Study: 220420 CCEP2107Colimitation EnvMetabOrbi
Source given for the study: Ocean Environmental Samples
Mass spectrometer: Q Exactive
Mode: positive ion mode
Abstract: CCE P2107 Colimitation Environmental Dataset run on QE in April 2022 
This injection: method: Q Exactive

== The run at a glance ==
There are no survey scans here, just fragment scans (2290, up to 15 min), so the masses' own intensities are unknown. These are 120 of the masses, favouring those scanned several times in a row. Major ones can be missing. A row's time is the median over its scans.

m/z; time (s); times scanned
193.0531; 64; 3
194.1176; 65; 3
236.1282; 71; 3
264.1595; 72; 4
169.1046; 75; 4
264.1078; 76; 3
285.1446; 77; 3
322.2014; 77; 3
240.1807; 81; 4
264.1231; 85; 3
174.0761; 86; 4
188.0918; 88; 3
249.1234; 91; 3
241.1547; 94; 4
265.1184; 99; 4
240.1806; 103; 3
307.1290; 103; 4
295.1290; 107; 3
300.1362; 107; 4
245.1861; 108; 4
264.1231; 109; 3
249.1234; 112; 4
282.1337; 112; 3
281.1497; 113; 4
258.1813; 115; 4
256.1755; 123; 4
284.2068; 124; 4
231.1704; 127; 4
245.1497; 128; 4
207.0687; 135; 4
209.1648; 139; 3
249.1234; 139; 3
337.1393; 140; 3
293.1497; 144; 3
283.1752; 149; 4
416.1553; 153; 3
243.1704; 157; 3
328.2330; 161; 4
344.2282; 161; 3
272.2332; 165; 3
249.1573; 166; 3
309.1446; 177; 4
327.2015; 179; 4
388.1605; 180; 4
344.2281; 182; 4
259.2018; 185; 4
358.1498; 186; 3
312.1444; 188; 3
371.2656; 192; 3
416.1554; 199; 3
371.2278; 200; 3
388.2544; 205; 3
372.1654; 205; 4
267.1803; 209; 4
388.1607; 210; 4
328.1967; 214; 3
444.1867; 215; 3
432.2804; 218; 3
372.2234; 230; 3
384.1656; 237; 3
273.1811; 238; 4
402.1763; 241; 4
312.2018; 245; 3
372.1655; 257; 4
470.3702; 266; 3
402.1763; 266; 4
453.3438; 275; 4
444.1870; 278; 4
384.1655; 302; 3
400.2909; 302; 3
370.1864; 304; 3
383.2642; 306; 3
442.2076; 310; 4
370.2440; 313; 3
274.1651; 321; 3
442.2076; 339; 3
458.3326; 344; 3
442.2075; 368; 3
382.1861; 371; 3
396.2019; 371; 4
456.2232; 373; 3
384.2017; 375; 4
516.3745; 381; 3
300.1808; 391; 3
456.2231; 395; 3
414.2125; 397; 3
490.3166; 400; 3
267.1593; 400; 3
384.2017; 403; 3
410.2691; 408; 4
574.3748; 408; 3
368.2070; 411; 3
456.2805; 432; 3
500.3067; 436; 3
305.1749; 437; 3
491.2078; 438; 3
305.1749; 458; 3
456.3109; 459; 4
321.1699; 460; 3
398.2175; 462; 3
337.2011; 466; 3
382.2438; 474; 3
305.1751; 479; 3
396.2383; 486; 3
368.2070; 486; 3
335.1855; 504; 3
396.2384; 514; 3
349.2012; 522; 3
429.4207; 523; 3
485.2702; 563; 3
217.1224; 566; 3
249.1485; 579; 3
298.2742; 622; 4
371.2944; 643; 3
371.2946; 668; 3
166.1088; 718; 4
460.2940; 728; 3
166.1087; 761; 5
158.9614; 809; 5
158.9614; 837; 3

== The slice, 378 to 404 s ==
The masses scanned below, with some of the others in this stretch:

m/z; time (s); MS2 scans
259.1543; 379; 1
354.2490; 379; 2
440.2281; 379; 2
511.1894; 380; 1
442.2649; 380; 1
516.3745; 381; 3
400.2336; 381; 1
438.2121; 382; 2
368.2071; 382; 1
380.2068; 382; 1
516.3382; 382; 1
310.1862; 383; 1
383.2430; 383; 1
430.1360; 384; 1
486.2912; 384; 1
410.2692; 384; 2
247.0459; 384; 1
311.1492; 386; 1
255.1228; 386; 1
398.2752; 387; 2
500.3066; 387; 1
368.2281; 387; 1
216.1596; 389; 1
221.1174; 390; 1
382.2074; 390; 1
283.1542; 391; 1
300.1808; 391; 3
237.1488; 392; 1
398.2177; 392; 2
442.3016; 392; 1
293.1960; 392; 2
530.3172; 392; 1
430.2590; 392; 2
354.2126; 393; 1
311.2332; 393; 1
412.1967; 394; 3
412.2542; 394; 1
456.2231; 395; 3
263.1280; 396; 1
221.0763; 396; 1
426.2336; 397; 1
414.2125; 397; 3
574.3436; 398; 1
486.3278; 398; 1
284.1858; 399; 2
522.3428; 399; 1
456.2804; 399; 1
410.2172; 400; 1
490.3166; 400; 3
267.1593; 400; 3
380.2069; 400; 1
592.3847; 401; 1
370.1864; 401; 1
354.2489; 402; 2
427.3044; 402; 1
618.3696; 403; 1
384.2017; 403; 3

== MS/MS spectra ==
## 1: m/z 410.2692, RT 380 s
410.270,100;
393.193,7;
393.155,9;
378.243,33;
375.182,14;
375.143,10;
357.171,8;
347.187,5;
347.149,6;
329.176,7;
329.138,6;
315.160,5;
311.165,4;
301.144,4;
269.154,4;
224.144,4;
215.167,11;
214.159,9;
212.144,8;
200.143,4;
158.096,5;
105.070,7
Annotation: Tentatively COC(=O)C=C1CCC2C3CC=C4C=C(N5CCCC5)CCC4(C)C3C(=O)CC12C or a related isomer (C26H35NO3, [M+H]+).
Peak formulas, by exact mass:
- 105.070 C8H9+
- 158.096 C11H12N+
- 200.143 C14H18N+
- 212.144 C15H18N+
- 214.159 C15H20N+
- 215.167 C15H21N+•
- 224.144 C16H18N+
- 269.154 C18H21O2+
- 311.165 C20H23O3+ (C6H13N lost)
- 378.243 C25H32NO2+ (CH4O lost)
- 410.270 C26H36NO3+ precursor
Structure candidates for C26H35NO3 [M+H]+, most likely first:
- 16% COC(=O)C=C1CCC2C3CC=C4C=C(N5CCCC5)CCC4(C)C3C(=O)CC12C
- 84% none of these

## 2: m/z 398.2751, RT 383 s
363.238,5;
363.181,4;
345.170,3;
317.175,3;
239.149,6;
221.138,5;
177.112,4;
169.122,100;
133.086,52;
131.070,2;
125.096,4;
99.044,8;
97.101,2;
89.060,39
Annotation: Ion C18H40NO8+, likely [M+NH4]+ of C18H36O8; structure open.
Peak formulas, by exact mass:
- 89.060 C4H9O2+
- 99.044 C5H7O2+
- 133.086 C6H13O3+
- 169.122 C10H17O2+
- 177.112 C8H17O4+
- 221.138 C10H21O5+
- 239.149 C10H23O6+
- 363.238 C18H35O7+ (H2O + NH3 lost)

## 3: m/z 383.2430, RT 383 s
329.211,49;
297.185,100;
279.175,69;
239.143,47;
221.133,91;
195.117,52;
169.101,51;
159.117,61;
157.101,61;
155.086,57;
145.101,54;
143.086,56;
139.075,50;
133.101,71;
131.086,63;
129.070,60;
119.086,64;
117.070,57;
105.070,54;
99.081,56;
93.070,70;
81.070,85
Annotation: Ion C21H35O6+, likely [M+H]+ of C21H34O6; structure open.
Peak formulas, by exact mass:
- 81.070 C6H9+
- 93.070 C7H9+
- 99.081 C6H11O+
- 105.070 C8H9+
- 117.070 C9H9+
- 119.086 C9H11+
- 129.070 C10H9+
- 131.086 C10H11+
- 133.101 C10H13+
- 139.075 C8H11O2+
- 143.086 C11H11+
- 145.101 C11H13+
- 155.086 C12H11+
- 157.101 C12H13+
- 159.117 C12H15+
- 169.101 C13H13+
- 195.117 C15H15+
- 279.175 C20H23O+
- 297.185 C20H25O2+
- 329.211 C21H29O3+ (3 H2O lost)
Structure candidates for C21H34O6 [M+H]+, most likely first:
- 10% COC(=O)CCCC=CCC1C(O)CC(O)C1C=CC(O)CCCC(C)=O
- 90% none of these

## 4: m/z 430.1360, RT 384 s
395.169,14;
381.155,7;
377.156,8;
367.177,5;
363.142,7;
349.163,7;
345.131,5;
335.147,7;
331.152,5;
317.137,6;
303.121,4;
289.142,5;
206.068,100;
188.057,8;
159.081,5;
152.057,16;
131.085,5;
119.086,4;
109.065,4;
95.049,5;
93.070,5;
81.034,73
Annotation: By mass alone: 131.085 C10H11+, 95.049 C6H7O+, 81.034 C5H5O+.

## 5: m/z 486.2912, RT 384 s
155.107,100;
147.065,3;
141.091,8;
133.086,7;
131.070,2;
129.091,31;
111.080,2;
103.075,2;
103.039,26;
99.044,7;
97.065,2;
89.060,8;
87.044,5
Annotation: Ion C21H44NO11+, likely [M+NH4]+ of C21H40O11; structure open. Class: Carboxylic acids and derivatives.
Peak formulas, by exact mass:
- 87.044 C4H7O2+
- 89.060 C4H9O2+
- 99.044 C5H7O2+
- 103.039 C4H7O3+
- 129.091 C7H13O2+
- 133.086 C6H13O3+
- 141.091 C8H13O2+
- 155.107 C9H15O2+

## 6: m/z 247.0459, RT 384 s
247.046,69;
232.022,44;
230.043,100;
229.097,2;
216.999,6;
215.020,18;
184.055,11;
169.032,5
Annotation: Ion C10H15O3S2+, likely [M+H]+ of C10H14O3S2; structure open. Class: Benzene and substituted derivatives.
Peak formulas, by exact mass:
- 169.032 C8H9O2S+ (C2H6OS lost)
- 184.055 C9H12O2S+•
- 215.020 C9H11O2S2+ (CH4O lost)
- 216.999 C8H9O3S2+ (C2H6 lost)
- 230.043 C10H14O2S2+•
- 232.022 C9H12O3S2+•
- 247.046 C10H15O3S2+ precursor
Structure candidates for C10H14O3S2 [M+H]+, most likely first:
- 22% COc1cc([S+](C)[O-])c(OC)cc1SC (in silico)
- 78% none of these

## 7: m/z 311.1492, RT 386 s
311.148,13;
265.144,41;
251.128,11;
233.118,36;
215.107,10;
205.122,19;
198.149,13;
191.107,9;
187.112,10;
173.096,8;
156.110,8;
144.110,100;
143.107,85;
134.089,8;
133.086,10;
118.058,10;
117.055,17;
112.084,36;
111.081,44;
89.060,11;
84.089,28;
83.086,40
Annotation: Ion C16H23O6+, likely [M+H]+ of C16H22O6; structure open.
Peak formulas, by exact mass:
- 83.086 C6H11+
- 89.060 C4H9O2+
- 111.081 C7H11O+
- 117.055 C5H9O3+
- 133.086 C6H13O3+
- 143.107 C8H15O2+
- 173.096 C12H13O+
- 187.112 C13H15O+
- 191.107 C12H15O2+
- 205.122 C13H17O2+
- 215.107 C14H15O2+
- 233.118 C14H17O3+ (C2H6O3 lost)
- 251.128 C14H19O4+ (C2H4O2 lost)
- 265.144 C15H21O4+ (CH2O2 lost)
- 311.148 C16H23O6+ precursor

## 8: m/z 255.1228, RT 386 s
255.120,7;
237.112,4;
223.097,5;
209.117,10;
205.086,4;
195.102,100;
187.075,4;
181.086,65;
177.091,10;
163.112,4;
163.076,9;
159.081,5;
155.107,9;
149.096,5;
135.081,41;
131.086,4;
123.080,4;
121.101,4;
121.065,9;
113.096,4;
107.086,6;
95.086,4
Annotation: Ion C13H19O5+, likely [M+H]+ of C13H18O5; structure open.
Peak formulas, by exact mass:
- 107.086 C8H11+
- 121.065 C8H9O+
- 123.080 C8H11O+
- 131.086 C10H11+
- 135.081 C9H11O+
- 149.096 C10H13O+
- 155.107 C9H15O2+
- 159.081 C11H11O+
- 163.076 C10H11O2+ (C3H8O3 lost)
- 177.091 C11H13O2+ (C2H6O3 lost)
- 181.086 C10H13O3+ (C3H6O2 lost)
- 195.102 C11H15O3+ (C2H4O2 lost)
- 209.117 C12H17O3+ (CH2O2 lost)
- 223.097 C12H15O4+ (CH4O lost)
- 237.112 C13H17O4+ (H2O lost)
- 255.120 C13H19O5+ precursor

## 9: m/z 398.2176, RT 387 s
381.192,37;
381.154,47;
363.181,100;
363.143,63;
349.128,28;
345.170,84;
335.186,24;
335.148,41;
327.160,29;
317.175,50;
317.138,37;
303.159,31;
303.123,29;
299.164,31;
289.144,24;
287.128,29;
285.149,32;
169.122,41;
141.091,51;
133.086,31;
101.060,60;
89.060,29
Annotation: Ion C20H32NO7+, likely [M+NH4]+ of C20H28O7; structure open.
Peak formulas, by exact mass:
- 89.060 C4H9O2+
- 101.060 C5H9O2+
- 133.086 C6H13O3+
- 141.091 C8H13O2+
- 169.122 C10H17O2+
- 285.149 C18H21O3+
- 287.128 C17H19O4+
- 289.144 C17H21O4+
- 299.164 C19H23O3+
- 303.123 C17H19O5+
- 303.159 C18H23O4+
- 317.138 C18H21O5+
- 317.175 C19H25O4+
- 327.160 C20H23O4+
- 335.148 C18H23O6+
- 335.186 C19H27O5+ (CH5NO2 lost)
- 345.170 C20H25O5+ (2 H2O + NH3 lost)
- 363.181 C20H27O6+ (H2O + NH3 lost)
- 381.192 C20H29O7+ (NH3 lost)

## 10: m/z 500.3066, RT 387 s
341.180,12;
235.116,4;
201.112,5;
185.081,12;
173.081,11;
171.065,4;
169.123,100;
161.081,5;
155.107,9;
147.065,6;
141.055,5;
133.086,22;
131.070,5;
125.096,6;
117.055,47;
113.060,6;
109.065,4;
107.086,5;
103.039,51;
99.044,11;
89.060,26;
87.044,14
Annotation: Ion C22H46NO11+, likely [M+NH4]+ of C22H42O11; structure open.
Peak formulas, by exact mass:
- 87.044 C4H7O2+
- 89.060 C4H9O2+
- 99.044 C5H7O2+
- 103.039 C4H7O3+
- 107.086 C8H11+
- 109.065 C7H9O+
- 113.060 C6H9O2+
- 117.055 C5H9O3+
- 125.096 C8H13O+
- 131.070 C6H11O3+
- 133.086 C6H13O3+
- 141.055 C7H9O3+
- 147.065 C6H11O4+
- 155.107 C9H15O2+
- 161.081 C7H13O4+
- 169.123 C10H17O2+
- 171.065 C8H11O4+
- 173.081 C8H13O4+
- 185.081 C9H13O4+
- 201.112 C10H17O4+

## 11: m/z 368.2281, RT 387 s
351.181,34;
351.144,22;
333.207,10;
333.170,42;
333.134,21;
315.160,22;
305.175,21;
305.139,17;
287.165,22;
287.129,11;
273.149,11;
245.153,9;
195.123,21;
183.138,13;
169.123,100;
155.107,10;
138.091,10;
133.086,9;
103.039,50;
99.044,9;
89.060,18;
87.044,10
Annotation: Ion C16H34NO8+, likely [M+NH4]+ of C16H30O8; structure open.

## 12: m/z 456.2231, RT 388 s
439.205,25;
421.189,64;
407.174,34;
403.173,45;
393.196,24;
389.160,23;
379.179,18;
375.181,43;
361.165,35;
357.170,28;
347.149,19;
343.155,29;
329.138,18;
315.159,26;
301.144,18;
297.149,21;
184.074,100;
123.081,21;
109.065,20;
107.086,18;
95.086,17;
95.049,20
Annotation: By mass alone: 123.081 C8H11O+, 109.065 C7H9O+, 107.086 C8H11+, 95.086 C7H11+, 95.049 C6H7O+.

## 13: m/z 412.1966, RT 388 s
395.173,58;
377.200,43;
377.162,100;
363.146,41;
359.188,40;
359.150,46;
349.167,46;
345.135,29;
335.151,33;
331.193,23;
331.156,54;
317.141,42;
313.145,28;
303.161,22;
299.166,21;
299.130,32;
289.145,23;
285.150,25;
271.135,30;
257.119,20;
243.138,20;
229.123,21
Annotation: The ion is C20H30NO8+. This scan alone may not settle the call.

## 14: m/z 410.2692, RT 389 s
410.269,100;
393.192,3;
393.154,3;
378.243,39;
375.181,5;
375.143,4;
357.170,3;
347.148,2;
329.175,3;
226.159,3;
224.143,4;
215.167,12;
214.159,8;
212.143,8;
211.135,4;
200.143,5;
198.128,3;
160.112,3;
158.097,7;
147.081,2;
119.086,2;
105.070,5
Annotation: Tentatively COC(=O)C=C1CCC2C3CC=C4C=C(N5CCCC5)CCC4(C)C3C(=O)CC12C or a related isomer (C26H35NO3, [M+H]+).
Peak formulas, by exact mass:
- 105.070 C8H9+
- 119.086 C9H11+
- 147.081 C10H11O+
- 158.097 C11H12N+
- 160.112 C11H14N+
- 198.128 C14H16N+
- 200.143 C14H18N+
- 212.143 C15H18N+
- 214.159 C15H20N+
- 215.167 C15H21N+•
- 224.143 C16H18N+
- 226.159 C16H20N+
- 378.243 C25H32NO2+ (CH4O lost)
- 410.269 C26H36NO3+ precursor
Structure candidates for C26H35NO3 [M+H]+, most likely first:
- 16% COC(=O)C=C1CCC2C3CC=C4C=C(N5CCCC5)CCC4(C)C3C(=O)CC12C
- 84% none of these

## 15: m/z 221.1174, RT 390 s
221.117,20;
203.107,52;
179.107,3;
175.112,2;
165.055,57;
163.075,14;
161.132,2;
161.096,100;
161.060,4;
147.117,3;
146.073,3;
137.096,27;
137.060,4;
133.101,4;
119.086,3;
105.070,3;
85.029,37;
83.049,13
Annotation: The ion is C13H17O3+.
Peak formulas, by exact mass:
- 83.049 C5H7O+
- 85.029 C4H5O2+
- 133.101 C10H13+ (C3H4O3 lost)
- 137.096 C9H13O+ (C4H4O2 lost)
- 161.060 C10H9O2+ (C3H8O lost)
- 161.096 C11H13O+ (C2H4O2 lost)
- 163.075 C10H11O2+ (C3H6O lost)
- 165.055 C9H9O3+ (C4H8 lost)
- 203.107 C13H15O2+ (H2O lost)
- 221.117 C13H17O3+ precursor

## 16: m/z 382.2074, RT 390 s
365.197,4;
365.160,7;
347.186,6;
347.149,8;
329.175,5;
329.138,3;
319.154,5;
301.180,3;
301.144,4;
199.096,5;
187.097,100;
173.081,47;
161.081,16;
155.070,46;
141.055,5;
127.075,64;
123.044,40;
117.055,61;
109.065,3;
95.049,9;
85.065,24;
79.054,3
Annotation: Ion formula probably C16H32NO9+.
Peak formulas, by exact mass:
- 85.065 C5H9O+
- 95.049 C6H7O+
- 117.055 C5H9O3+
- 123.044 C7H7O2+
- 127.075 C7H11O2+
- 141.055 C7H9O3+
- 155.070 C8H11O3+
- 161.081 C7H13O4+
- 173.081 C8H13O4+
- 187.097 C9H15O4+
- 199.096 C10H15O4+

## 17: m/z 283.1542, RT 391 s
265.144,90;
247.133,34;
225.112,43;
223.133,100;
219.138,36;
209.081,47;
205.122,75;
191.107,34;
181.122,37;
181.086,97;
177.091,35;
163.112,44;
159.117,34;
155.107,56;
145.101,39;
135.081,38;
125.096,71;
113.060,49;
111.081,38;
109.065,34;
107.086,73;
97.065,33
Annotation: The ion is C15H23O5+.
Peak formulas, by exact mass:
- 97.065 C6H9O+
- 107.086 C8H11+
- 109.065 C7H9O+
- 111.081 C7H11O+
- 113.060 C6H9O2+
- 125.096 C8H13O+
- 135.081 C9H11O+
- 145.101 C11H13+
- 155.107 C9H15O2+
- 159.117 C12H15+
- 163.112 C11H15O+
- 177.091 C11H13O2+
- 181.086 C10H13O3+
- 181.122 C11H17O2+
- 191.107 C12H15O2+ (C3H8O3 lost)
- 205.122 C13H17O2+ (C2H6O3 lost)
- 209.081 C11H13O4+ (C4H10O lost)
- 219.138 C14H19O2+ (CH2O2 + H2O lost)
- 223.133 C13H19O3+ (C2H4O2 lost)
- 225.112 C12H17O4+ (C3H6O lost)
- 247.133 C15H19O3+ (2 H2O lost)
- 265.144 C15H21O4+ (H2O lost)

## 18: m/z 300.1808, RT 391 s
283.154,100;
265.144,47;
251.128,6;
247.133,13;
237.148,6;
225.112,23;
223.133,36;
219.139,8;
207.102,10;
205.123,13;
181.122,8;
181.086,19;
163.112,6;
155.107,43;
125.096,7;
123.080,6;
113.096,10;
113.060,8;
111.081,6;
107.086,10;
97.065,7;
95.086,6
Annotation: Ion C15H26NO5+, likely [M+NH4]+ of C15H22O5; structure open.
Peak formulas, by exact mass:
- 95.086 C7H11+
- 97.065 C6H9O+
- 107.086 C8H11+
- 111.081 C7H11O+
- 113.060 C6H9O2+
- 113.096 C7H13O+
- 123.080 C8H11O+
- 125.096 C8H13O+
- 155.107 C9H15O2+
- 163.112 C11H15O+
- 181.086 C10H13O3+
- 181.122 C11H17O2+
- 205.123 C13H17O2+
- 207.102 C12H15O3+
- 219.139 C14H19O2+
- 223.133 C13H19O3+ (C2H7NO2 lost)
- 225.112 C12H17O4+ (C3H9NO lost)
- 237.148 C14H21O3+ (CH5NO2 lost)
- 247.133 C15H19O3+ (2 H2O + NH3 lost)
- 251.128 C14H19O4+
- 265.144 C15H21O4+ (H2O + NH3 lost)
- 283.154 C15H23O5+ (NH3 lost)

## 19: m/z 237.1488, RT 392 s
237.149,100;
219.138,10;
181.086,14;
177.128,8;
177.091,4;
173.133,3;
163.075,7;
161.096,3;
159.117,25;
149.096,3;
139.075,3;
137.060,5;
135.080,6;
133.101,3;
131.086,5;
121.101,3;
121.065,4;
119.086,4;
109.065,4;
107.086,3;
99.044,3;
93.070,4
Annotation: Ion C14H21O3+, likely [M+H]+ of C14H20O3; structure open.
Peak formulas, by exact mass:
- 93.070 C7H9+
- 99.044 C5H7O2+
- 107.086 C8H11+
- 109.065 C7H9O+
- 119.086 C9H11+
- 121.065 C8H9O+
- 121.101 C9H13+
- 131.086 C10H11+
- 133.101 C10H13+
- 135.080 C9H11O+
- 137.060 C8H9O2+
- 139.075 C8H11O2+ (C6H10O lost)
- 149.096 C10H13O+ (C4H8O2 lost)
- 159.117 C12H15+ (C2H6O3 lost)
- 161.096 C11H13O+ (C3H8O2 lost)
- 163.075 C10H11O2+ (C4H10O lost)
- 173.133 C13H17+ (CH2O2 + H2O lost)
- 177.091 C11H13O2+ (C3H8O lost)
- 177.128 C12H17O+ (C2H4O2 lost)
- 181.086 C10H13O3+ (C4H8 lost)
- 219.138 C14H19O2+ (H2O lost)
- 237.149 C14H21O3+ precursor

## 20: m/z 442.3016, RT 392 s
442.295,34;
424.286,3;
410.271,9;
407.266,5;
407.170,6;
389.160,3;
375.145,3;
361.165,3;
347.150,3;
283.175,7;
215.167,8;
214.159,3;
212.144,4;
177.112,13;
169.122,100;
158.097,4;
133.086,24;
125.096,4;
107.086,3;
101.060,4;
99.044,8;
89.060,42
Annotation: Ion C20H44NO9+, likely [M+NH4]+ of C20H40O9; structure open. Class: Fatty Acyls.
Peak formulas, by exact mass:
- 89.060 C4H9O2+
- 99.044 C5H7O2+
- 133.086 C6H13O3+
- 169.122 C10H17O2+
- 177.112 C8H17O4+
- 283.175 C12H27O7+

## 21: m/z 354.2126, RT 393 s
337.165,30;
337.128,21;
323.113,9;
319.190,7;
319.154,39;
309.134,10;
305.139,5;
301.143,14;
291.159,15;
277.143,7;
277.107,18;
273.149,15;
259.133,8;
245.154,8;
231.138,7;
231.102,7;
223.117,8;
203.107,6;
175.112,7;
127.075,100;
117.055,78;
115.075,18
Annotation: Ion formula probably C15H32NO8+.
Peak formulas, by exact mass:
- 115.075 C6H11O2+
- 117.055 C5H9O3+
- 127.075 C7H11O2+
- 175.112 C12H15O+
- 223.117 C9H19O6+

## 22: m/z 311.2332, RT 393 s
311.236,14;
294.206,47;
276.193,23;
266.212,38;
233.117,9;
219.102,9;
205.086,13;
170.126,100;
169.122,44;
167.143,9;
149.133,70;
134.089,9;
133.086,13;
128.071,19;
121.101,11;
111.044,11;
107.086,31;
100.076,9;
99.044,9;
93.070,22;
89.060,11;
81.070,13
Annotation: Ion formula probably C17H31N2O3+.
Peak formulas, by exact mass:
- 81.070 C6H9+
- 93.070 C7H9+
- 99.044 C5H7O2+
- 100.076 C5H10NO+
- 107.086 C8H11+
- 111.044 C6H7O2+
- 121.101 C9H13+
- 128.071 C6H10NO2+
- 149.133 C11H17+
- 167.143 C11H19O+
- 169.122 C10H17O2+
- 266.212 C16H28NO2+ (CH3NO lost)
- 294.206 C17H28NO3+ (NH3 lost)
- 311.236 C17H31N2O3+ precursor

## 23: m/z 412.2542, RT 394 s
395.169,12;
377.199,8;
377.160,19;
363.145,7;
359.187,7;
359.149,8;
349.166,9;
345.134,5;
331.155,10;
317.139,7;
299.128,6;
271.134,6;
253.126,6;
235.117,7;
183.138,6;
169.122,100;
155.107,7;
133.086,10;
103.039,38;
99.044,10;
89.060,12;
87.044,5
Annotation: Ion C18H38NO9+, likely [M+NH4]+ of C18H34O9; structure open. Class: Carboxylic acids and derivatives.
Peak formulas, by exact mass:
- 87.044 C4H7O2+
- 89.060 C4H9O2+
- 99.044 C5H7O2+
- 103.039 C4H7O3+
- 133.086 C6H13O3+
- 155.107 C9H15O2+
- 169.122 C10H17O2+
- 183.138 C11H19O2+
- 235.117 C10H19O6+

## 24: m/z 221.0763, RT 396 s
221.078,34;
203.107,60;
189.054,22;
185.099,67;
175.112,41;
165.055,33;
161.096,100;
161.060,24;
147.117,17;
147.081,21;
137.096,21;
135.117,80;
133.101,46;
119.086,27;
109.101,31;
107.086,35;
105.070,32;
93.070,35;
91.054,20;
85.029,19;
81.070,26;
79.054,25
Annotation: Ion formula probably C10H18ClOS+.
Peak formulas, by exact mass:
- 79.054 C6H7+
- 81.070 C6H9+
- 91.054 C7H7+
- 93.070 C7H9+
- 105.070 C8H9+
- 107.086 C8H11+
- 109.101 C8H13+
- 119.086 C9H11+
- 133.101 C10H13+
- 135.117 C10H15+
- 137.096 C9H13O+
- 185.099 C10H17OS+ (HCl lost)
- 221.078 C10H18ClOS+ precursor

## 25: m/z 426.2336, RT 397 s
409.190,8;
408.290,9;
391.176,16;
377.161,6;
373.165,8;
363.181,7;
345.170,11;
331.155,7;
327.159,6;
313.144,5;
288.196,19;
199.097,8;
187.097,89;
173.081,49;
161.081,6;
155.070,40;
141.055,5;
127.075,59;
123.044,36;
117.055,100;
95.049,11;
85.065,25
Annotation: Ion formula probably C18H36NO10+.
Peak formulas, by exact mass:
- 85.065 C5H9O+
- 95.049 C6H7O+
- 117.055 C5H9O3+
- 123.044 C7H7O2+
- 127.075 C7H11O2+
- 141.055 C7H9O3+
- 155.070 C8H11O3+
- 161.081 C7H13O4+
- 173.081 C8H13O4+
- 187.097 C9H15O4+
- 199.097 C10H15O4+

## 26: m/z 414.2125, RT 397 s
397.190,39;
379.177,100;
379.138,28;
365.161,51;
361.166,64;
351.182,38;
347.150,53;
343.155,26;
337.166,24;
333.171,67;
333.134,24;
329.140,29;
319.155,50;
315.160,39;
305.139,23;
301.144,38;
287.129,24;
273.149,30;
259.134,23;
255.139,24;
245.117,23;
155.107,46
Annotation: Ion C20H32NO8+, likely [M+NH4]+ of C20H28O8; structure open.
Peak formulas, by exact mass:
- 155.107 C9H15O2+
- 255.139 C17H19O2+
- 273.149 C17H21O3+
- 287.129 C17H19O4+
- 301.144 C18H21O4+
- 305.139 C17H21O5+
- 315.160 C19H23O4+
- 319.155 C18H23O5+
- 333.134 C18H21O6+
- 333.171 C19H25O5+
- 343.155 C20H23O5+
- 347.150 C19H23O6+
- 361.166 C20H25O6+ (2 H2O + NH3 lost)

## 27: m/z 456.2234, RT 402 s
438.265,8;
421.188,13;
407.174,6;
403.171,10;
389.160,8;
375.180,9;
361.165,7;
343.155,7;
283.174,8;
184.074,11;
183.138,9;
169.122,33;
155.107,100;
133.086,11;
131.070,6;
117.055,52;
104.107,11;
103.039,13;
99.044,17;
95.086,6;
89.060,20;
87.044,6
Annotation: Ion C22H34NO9+, likely [M+NH4]+ of C22H30O9; structure open.
Peak formulas, by exact mass:
- 87.044 C4H7O2+
- 89.060 C4H9O2+
- 95.086 C7H11+
- 99.044 C5H7O2+
- 103.039 C4H7O3+
- 117.055 C5H9O3+
- 131.070 C6H11O3+
- 133.086 C6H13O3+
- 155.107 C9H15O2+
- 169.122 C10H17O2+
- 183.138 C11H19O2+
- 283.174 C12H27O7+
- 343.155 C20H23O5+
- 361.165 C20H25O6+
- 375.180 C21H27O6+
- 389.160 C21H25O7+

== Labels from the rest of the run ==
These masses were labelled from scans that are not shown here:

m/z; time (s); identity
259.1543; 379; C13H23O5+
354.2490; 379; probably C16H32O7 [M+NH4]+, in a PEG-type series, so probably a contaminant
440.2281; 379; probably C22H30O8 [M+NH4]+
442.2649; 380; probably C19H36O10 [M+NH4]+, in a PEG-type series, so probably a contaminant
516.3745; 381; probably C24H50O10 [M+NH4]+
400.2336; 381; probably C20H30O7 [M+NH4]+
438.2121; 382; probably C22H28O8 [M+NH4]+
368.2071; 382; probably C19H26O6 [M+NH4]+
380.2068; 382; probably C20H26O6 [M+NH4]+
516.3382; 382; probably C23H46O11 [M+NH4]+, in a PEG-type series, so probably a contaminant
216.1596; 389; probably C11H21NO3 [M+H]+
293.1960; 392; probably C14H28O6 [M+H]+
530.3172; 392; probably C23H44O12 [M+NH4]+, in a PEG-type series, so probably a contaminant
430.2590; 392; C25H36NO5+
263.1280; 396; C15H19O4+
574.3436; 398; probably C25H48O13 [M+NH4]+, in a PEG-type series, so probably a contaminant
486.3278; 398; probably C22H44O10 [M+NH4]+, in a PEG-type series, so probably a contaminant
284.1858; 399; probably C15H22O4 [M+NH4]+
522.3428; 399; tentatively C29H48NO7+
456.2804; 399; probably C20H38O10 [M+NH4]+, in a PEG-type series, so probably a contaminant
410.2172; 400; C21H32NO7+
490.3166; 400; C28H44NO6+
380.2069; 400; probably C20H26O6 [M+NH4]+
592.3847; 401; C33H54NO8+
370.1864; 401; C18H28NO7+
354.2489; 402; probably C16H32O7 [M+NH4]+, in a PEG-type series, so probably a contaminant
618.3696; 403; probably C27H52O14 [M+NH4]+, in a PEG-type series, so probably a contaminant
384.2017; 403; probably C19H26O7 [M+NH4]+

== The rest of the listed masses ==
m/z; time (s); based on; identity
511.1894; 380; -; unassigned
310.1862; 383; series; likely an ethoxylated polymer, one of a series 44.026 Da apart in neutral mass
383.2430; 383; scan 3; probably C21H34O6 [M+H]+
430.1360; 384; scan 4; unassigned
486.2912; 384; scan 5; probably C21H40O11 [M+NH4]+, in a PEG-type series, so probably a contaminant
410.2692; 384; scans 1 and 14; tentatively COC(=O)C=C1CCC2C3CC=C4C=C(N5CCCC5)CCC4(C)C3C(=O)CC12C or an isomer, C26H35NO3 [M+H]+
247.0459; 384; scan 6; probably C10H14O3S2 [M+H]+
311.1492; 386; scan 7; probably C16H22O6 [M+H]+
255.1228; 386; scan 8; probably C13H18O5 [M+H]+
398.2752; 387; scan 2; probably C18H36O8 [M+NH4]+, in a PEG-type series, so probably a contaminant
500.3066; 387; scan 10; probably C22H42O11 [M+NH4]+, in a PEG-type series, so probably a contaminant
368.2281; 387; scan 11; probably C16H30O8 [M+NH4]+, in a PEG-type series, so probably a contaminant
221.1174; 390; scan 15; C13H17O3+
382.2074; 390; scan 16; tentatively C16H32NO9+
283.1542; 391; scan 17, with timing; probably [M+H]+ of the molecule that gives 300.1808 (C15H22O5)
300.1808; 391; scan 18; probably C15H22O5 [M+NH4]+
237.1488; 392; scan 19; probably C14H20O3 [M+H]+
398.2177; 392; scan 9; probably C20H28O7 [M+NH4]+
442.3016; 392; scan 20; probably C20H40O9 [M+NH4]+, in a PEG-type series, so probably a contaminant
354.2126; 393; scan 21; tentatively C15H32NO8+, in a PEG-type series, so probably a contaminant
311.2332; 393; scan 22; tentatively C17H31N2O3+
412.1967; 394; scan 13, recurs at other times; probably C20H30NO8+ (perhaps background, or a peak's tail)
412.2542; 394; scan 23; probably C18H34O9 [M+NH4]+, in a PEG-type series, so probably a contaminant
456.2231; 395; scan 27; probably C22H30O9 [M+NH4]+
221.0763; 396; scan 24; tentatively C10H18ClOS+
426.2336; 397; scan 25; tentatively C18H36NO10+
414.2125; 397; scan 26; probably C20H28O8 [M+NH4]+
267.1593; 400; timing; probably [M+H]+ of the molecule that gives 284.1858 (C15H22O4)
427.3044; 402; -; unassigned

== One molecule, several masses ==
- At 391 s, 2 masses probably come from one molecule, C15H22O5: 300.1808 [M+NH4]+ and 283.1542 [M+H]+.
- At 399 s, 2 masses probably come from one molecule, C15H22O4: 284.1858 [M+NH4]+ and 267.1593 [M+H]+.